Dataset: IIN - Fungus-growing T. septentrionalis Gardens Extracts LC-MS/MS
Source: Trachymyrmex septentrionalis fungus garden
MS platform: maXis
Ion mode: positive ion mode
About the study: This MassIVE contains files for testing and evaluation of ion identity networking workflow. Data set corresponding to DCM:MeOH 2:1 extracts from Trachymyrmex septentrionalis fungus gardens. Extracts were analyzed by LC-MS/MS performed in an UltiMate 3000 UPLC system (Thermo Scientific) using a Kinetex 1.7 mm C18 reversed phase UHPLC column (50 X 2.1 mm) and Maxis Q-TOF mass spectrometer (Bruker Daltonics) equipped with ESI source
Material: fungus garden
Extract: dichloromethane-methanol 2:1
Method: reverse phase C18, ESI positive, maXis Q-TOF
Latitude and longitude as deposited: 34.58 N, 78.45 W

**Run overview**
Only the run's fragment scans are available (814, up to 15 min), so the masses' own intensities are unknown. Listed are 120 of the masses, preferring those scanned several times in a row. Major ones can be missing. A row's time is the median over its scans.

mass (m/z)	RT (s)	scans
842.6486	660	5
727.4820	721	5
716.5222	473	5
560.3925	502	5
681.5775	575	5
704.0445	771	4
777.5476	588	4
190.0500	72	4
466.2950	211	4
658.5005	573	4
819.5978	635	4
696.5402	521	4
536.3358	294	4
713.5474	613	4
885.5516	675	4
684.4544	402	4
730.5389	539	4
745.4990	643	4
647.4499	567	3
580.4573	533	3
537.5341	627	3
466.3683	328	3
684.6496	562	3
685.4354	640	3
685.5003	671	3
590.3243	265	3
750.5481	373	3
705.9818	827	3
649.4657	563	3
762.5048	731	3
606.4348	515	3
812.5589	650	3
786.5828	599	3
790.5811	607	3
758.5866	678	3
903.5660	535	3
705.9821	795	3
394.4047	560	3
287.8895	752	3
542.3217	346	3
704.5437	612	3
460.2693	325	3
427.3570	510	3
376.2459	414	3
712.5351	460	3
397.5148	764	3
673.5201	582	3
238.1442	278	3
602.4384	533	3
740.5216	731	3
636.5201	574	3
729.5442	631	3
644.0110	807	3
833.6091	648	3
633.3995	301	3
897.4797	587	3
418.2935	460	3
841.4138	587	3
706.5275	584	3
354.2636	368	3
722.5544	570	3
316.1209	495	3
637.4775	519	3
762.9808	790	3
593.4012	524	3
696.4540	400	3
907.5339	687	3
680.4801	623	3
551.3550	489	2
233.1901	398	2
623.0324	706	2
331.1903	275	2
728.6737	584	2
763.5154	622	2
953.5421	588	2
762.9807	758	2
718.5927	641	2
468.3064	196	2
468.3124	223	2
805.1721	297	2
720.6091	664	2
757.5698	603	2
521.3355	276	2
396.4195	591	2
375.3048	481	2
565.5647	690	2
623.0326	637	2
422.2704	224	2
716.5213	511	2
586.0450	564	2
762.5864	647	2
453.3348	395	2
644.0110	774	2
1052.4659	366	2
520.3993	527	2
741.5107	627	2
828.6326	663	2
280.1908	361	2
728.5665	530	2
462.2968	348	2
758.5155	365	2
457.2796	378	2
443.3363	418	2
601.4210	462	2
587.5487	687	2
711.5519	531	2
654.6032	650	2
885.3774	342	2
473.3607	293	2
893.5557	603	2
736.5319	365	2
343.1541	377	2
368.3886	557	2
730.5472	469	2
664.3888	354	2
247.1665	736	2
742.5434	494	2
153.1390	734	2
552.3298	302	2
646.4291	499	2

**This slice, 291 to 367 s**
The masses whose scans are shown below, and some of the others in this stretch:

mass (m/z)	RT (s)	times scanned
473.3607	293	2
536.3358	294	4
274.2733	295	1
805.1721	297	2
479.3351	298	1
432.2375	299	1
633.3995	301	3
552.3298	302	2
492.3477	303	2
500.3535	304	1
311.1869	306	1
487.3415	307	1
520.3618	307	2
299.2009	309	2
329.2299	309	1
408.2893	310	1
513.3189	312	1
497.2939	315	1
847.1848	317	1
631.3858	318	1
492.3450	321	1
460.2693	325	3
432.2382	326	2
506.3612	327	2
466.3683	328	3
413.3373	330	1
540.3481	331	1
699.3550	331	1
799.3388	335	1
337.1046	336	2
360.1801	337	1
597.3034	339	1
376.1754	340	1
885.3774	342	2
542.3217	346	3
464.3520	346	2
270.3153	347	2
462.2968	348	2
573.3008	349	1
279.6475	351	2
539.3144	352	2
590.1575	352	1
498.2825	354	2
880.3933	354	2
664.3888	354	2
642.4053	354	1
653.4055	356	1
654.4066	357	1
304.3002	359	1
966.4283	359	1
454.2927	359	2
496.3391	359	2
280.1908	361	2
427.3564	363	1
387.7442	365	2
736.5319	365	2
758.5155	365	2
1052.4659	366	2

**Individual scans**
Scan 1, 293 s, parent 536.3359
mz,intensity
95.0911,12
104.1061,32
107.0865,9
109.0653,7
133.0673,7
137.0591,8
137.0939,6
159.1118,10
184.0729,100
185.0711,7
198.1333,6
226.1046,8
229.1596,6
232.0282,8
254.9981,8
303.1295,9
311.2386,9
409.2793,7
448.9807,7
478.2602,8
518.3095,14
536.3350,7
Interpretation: C26H51NO8P+; most likely C26H50NO8P as [M+H]+. No structure assigned. Likely class: Glycerophospholipids. A better scan would help confirm this.
Peak formulas, by exact mass:
536.3350 C26H51NO8P+ precursor
478.2602 C22H41NO8P+ (loss of C4H10)
229.1596 C16H21O+
184.0729 C5H15NO4P+
137.0591 C8H9O2+
109.0653 C7H9O+
107.0865 C8H11+
104.1061 C5H14NO+

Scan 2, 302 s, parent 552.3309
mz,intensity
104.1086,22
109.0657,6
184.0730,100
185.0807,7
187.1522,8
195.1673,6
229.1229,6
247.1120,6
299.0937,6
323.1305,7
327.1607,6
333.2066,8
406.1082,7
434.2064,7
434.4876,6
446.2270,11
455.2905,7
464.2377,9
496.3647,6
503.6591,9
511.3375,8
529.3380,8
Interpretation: Composition C26H51NO9P+; not identified further. A better scan would help confirm this.
Peak formulas, by exact mass:
464.2377 C21H39NO8P+ (loss of C5H12O)
455.2905 C25H44O5P+
247.1120 C18H15O+
229.1229 C15H17O2+
185.0807 C9H13O4+
184.0730 C5H15NO4P+
109.0657 C7H9O+

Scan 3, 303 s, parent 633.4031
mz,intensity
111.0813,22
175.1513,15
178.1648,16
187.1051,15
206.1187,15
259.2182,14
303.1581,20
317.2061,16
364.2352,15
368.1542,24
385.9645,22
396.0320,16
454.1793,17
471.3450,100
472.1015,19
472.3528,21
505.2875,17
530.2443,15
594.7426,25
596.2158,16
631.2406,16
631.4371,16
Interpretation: Tentative composition C36H57O9+. A better scan would help confirm this. Some main peaks are unassigned, so the spectrum may be mixed.

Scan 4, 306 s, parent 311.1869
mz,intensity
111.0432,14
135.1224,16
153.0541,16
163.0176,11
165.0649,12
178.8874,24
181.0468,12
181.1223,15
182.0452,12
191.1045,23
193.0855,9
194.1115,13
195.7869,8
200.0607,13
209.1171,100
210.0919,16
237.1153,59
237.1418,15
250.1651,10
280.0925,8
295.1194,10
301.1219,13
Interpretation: Composition C17H27O5+; not identified further. A better scan would help confirm this. Some main peaks are unassigned, so the spectrum may be mixed.

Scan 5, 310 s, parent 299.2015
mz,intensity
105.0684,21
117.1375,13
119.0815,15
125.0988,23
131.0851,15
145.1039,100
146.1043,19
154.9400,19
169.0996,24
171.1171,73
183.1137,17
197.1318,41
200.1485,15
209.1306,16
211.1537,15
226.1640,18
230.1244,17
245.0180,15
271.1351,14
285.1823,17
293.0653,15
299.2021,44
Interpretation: C20H27O2+; most likely C20H26O2 as [M+H]+. No structure assigned. Some main peaks are unassigned, so the spectrum may be mixed.

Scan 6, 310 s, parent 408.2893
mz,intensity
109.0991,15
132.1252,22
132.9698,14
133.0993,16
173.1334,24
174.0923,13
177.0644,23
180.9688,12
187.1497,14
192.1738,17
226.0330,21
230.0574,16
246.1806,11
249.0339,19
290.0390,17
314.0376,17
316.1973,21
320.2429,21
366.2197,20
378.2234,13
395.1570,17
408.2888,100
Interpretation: Tentative composition C27H38NO2+. Some main peaks are unassigned, so the spectrum may be mixed.

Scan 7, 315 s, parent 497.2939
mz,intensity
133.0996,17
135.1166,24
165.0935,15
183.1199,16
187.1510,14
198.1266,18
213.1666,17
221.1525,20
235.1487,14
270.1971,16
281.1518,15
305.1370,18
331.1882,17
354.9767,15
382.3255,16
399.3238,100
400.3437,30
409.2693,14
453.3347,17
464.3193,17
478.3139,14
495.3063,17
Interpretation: Low-mass fragments fit 135.1166 C10H15+. No formula scored well. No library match.

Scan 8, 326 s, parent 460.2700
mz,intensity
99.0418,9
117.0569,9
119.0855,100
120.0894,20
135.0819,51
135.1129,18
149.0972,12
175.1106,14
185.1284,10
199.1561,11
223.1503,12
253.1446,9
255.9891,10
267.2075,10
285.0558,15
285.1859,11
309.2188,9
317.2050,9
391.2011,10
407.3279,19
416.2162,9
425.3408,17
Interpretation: Composition C26H38NO6+; not identified further. A better scan would help confirm this.

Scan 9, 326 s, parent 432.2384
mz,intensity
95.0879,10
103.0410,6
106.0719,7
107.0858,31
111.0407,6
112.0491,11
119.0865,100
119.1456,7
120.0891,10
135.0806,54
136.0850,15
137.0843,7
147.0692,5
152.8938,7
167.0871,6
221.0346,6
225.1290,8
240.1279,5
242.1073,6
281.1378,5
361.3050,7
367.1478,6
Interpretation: Tentative composition C24H34NO6+.
Peak formulas, by exact mass:
281.1378 C15H21O5+
225.1290 C16H17O+
135.0806 C9H11O+
119.0865 C9H11+
107.0858 C8H11+

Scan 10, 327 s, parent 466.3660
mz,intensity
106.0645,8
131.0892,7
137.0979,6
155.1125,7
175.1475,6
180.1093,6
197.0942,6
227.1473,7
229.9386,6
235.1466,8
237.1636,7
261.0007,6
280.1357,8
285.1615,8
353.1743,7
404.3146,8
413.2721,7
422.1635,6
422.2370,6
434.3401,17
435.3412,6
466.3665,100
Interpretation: Mass differences fit CH4O to 434.3401. No formula scored well. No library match.

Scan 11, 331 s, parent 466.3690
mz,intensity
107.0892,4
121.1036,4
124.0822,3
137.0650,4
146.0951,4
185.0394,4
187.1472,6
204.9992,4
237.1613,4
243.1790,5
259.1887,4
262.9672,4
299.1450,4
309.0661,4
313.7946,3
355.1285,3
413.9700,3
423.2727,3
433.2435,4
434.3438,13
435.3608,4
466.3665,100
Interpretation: Mass differences fit CH4O to 434.3438. No formula scored well. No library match.

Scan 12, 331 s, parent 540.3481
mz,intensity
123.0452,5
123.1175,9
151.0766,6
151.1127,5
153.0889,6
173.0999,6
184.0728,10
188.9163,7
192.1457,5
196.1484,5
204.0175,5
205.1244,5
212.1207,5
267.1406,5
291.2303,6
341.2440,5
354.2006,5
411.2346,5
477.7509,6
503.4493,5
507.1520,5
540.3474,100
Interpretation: Low-mass fragments fit 151.1127 C10H15O+, 123.1175 C9H15+, 123.0452 C7H7O2+. No formula scored well. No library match.

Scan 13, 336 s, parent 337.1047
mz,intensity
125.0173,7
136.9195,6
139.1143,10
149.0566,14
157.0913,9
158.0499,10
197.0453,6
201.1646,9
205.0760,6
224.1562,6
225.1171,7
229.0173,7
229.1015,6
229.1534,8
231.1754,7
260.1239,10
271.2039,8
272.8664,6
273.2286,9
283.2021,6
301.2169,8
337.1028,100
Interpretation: Composition C18H18NaO5+; not identified further. A better scan would help confirm this.

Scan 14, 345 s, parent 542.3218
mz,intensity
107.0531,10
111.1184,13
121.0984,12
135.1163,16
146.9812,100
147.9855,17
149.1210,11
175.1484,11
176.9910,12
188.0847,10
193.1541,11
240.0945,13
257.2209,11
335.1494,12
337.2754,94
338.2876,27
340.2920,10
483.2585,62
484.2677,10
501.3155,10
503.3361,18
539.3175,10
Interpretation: Tentative composition C28H49NO7P+. A better scan would help confirm this.

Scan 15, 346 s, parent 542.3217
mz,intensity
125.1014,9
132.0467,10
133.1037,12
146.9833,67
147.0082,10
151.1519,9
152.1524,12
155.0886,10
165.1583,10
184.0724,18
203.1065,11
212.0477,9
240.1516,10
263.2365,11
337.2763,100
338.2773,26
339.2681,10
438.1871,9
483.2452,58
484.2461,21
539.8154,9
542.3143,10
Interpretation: A weak lead: LPC 20:5, C28H48NO7P, [M+H]+.
Peak formulas, by exact mass:
263.2365 C18H31O+
203.1065 C13H15O2+
184.0724 C5H15NO4P+
146.9833 C4H4O4P+

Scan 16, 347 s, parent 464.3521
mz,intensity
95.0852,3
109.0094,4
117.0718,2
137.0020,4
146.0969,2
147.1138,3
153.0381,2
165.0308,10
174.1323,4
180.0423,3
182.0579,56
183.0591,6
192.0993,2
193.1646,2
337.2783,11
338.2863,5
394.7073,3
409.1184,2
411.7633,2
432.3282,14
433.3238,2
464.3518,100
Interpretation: Mass differences fit CH4O to 432.3282. Low-mass fragments fit 95.0852 C7H11+. No formula scored well. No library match.

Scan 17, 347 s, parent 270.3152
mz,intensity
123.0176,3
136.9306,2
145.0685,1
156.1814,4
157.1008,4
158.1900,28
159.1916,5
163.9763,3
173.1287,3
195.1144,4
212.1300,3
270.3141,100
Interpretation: Composition C18H40N+; not identified further. A better scan would help confirm this.
Peak formulas, by exact mass:
270.3141 C18H40N+ precursor
158.1900 C10H24N+

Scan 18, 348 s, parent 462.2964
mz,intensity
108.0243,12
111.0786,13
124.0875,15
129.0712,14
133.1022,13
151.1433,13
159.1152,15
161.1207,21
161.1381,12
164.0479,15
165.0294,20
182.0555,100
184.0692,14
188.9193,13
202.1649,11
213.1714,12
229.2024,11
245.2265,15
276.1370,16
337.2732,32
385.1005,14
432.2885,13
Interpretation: Mass differences fit CH2O to 432.2885. Low-mass fragments fit 133.1022 C10H13+. No formula scored well. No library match.

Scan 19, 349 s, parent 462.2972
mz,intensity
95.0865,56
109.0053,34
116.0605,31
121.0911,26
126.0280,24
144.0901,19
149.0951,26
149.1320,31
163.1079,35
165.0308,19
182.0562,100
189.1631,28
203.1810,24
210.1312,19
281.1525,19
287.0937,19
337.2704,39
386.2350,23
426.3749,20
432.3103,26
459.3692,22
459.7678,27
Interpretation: Low-mass fragments fit 95.0865 C7H11+. No formula scored well. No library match.

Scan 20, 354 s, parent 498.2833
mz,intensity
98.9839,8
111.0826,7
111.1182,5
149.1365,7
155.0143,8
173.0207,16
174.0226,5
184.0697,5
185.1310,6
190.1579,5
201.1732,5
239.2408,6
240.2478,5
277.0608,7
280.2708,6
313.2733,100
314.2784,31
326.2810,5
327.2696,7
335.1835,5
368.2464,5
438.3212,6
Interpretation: Tentative composition C22H45NO9P+. Likely class: Glycerophospholipids.
Peak formulas, by exact mass:
335.1835 C19H27O5+
313.2733 C19H37O3+
190.1579 C13H20N+
185.1310 C14H17+
173.0207 C3H10O6P+
98.9839 H4O4P+

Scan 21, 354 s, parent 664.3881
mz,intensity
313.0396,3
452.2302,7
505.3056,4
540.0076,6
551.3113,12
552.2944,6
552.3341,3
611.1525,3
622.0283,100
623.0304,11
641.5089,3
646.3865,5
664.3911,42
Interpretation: Composition C31H55N5NaO9+; not identified further. Another ion of the same compound would help confirm this. Some main peaks are unassigned, so the spectrum may be mixed.

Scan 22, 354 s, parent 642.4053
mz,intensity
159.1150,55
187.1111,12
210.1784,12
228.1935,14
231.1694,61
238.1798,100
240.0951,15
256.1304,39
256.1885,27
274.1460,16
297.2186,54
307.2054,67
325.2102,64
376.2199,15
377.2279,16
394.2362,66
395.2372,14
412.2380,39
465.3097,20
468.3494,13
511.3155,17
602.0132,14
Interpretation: Tentatively Stephensiolide D, CCCCCCCCCC(=O)NC1C(=O)NC(CO)C(=O)NC(CO)C(=O)NC(C(C)C)C(=O)NC(C(C)CC)C(=O)OC1C or a related isomer (C31H55N5O9, [M+H]+).
Peak formulas, by exact mass:
412.2380 C15H34N5O8+
394.2362 C20H32N3O5+
377.2279 C17H33N2O7+
307.2054 C22H27O+
238.1798 C14H24NO2+
231.1694 C11H23N2O3+
187.1111 C13H15O+
Chance of each structure for C31H55N5O9 [M+H]+:
Stephensiolide D, CCCCCCCCCC(=O)NC1C(=O)NC(CO)C(=O)NC(CO)C(=O)NC(C(C)C)C(=O)NC(C(C)CC)C(=O)OC1C, p=35%
none of these, p=65%

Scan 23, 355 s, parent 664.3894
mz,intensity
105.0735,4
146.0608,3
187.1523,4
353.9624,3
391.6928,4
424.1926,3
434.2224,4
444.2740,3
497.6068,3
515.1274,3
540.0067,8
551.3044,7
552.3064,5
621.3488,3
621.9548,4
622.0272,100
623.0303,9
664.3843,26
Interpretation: Comes out with scan 22, and the two masses fit one molecule, C31H55N5O9, as [M+H]+ there and [M+Na]+ here. The ion is then C31H55N5NaO9+.

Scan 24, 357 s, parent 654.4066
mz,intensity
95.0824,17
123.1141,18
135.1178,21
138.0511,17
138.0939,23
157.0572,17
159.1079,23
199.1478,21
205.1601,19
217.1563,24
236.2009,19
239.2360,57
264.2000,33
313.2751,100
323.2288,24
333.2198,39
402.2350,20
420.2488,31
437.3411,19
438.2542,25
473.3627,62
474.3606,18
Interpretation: Tentative composition C32H56N5O9+.
Peak formulas, by exact mass:
438.2542 C17H36N5O8+
420.2488 C22H34N3O5+
323.2288 C13H31N4O5+
313.2751 C19H37O3+
239.2360 C16H31O+
236.2009 C15H26NO+
217.1563 C10H21N2O3+
205.1601 C14H21O+
199.1478 C15H19+
135.1178 C10H15+
Chance of each structure for C32H55N5O9 [M+H]+:
Stephensiolide E, CCCCCCC=CCCCC(=O)NC1C(=O)NC(CO)C(=O)NC(CO)C(=O)NC(C(C)C)C(=O)NC(C(C)C)C(=O)OC1C, p=29%
none of these, p=71%

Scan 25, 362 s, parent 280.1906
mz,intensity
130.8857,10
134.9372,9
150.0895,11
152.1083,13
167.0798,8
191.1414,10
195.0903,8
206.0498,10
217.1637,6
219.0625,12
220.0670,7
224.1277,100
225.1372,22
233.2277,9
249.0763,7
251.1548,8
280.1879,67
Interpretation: Tentative composition C16H26NO3+. A better scan would help confirm this.
Peak formulas, by exact mass:
280.1879 C16H26NO3+ precursor
224.1277 C12H18NO3+ (loss of C4H8)
191.1414 C13H19O+ (loss of C3H7NO2)
Chance of each structure for C16H25NO3 [M+H]+:
Axomadol, COc1cccc(C2(O)CC(O)CCC2CN(C)C)c1, p=11%
none of these, p=89%

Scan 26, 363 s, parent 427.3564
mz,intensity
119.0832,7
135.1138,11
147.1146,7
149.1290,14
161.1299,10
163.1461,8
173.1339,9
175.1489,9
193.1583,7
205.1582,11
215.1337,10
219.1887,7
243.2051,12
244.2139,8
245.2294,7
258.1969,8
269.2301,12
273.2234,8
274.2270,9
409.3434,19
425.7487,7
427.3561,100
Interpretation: Tentative composition C29H47O2+.

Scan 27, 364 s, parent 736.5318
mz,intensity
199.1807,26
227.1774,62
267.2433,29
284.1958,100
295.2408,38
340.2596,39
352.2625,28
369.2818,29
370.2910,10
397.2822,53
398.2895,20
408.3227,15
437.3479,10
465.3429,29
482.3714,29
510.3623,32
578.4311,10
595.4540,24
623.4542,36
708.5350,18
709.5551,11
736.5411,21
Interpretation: C38H70N7O7+; most likely C38H69N7O7 as [M+H]+. No structure assigned. Likely class: Carboxylic acids and derivatives.
Peak formulas, by exact mass:
736.5411 C38H70N7O7+ precursor
708.5350 C37H70N7O6+ (loss of CO)
623.4542 C37H59N4O4+
370.2910 C17H36N7O2+
369.2818 C14H37N6O5+
352.2625 C24H34NO+
340.2596 C18H34N3O3+
295.2408 C22H31+
284.1958 C14H26N3O3+
267.2433 C16H31N2O+
227.1774 C17H23+
199.1807 C11H23N2O+

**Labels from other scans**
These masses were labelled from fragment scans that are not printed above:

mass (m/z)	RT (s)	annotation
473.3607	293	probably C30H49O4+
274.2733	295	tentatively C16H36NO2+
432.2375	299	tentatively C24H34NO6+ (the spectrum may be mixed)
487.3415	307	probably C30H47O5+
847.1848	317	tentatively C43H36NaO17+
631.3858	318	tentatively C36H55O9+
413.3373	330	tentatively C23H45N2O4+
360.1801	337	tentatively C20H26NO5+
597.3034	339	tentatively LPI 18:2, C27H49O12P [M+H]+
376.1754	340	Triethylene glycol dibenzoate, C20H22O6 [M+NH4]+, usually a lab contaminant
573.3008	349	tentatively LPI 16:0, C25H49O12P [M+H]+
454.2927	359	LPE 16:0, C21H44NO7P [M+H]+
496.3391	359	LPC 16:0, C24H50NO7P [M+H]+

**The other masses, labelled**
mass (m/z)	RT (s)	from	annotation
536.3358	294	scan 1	probably C26H50NO8P [M+H]+
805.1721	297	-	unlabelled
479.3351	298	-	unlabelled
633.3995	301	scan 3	tentatively C36H57O9+ (the spectrum may be mixed)
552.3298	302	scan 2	probably C26H51NO9P+
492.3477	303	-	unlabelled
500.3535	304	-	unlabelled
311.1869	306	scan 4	probably C17H27O5+ (the spectrum may be mixed)
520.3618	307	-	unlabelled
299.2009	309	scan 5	probably C20H26O2 [M+H]+ (the spectrum may be mixed)
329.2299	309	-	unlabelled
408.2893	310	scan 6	tentatively C27H38NO2+ (the spectrum may be mixed)
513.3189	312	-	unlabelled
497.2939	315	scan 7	unlabelled
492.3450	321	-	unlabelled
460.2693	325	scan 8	probably C26H38NO6+
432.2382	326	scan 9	tentatively C24H34NO6+
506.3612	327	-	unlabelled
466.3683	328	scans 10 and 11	unlabelled
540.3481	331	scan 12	unlabelled
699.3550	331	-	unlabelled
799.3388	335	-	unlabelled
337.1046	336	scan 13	probably C18H18NaO5+
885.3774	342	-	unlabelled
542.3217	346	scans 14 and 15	tentatively LPC 20:5, C28H48NO7P [M+H]+
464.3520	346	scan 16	unlabelled
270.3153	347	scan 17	probably C18H40N+
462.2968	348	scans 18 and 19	unlabelled
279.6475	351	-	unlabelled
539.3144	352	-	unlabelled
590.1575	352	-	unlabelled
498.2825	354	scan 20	tentatively C22H45NO9P+
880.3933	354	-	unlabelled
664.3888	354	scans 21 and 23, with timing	probably [M+Na]+ of the molecule that gives 642.4053 (tentatively Stephensiolide D or an isomer)
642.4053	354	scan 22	tentatively Stephensiolide D or an isomer, C31H55N5O9 [M+H]+
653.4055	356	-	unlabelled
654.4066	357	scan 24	tentatively C32H56N5O9+
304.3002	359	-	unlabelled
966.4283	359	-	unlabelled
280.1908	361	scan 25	tentatively C16H26NO3+
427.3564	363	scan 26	tentatively C29H47O2+
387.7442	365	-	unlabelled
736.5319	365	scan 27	probably C38H69N7O7 [M+H]+
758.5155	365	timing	probably [M+Na]+ of the molecule that gives 736.5319 (C38H69N7O7)
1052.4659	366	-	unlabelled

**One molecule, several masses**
- At 354 s, 2 masses probably come from one molecule, tentatively Stephensiolide D or an isomer (C31H55N5O9): 642.4053 [M+H]+ and 664.3888 [M+Na]+.
- At 365 s, 2 masses probably come from one molecule, C38H69N7O7: 736.5319 [M+H]+ and 758.5155 [M+Na]+.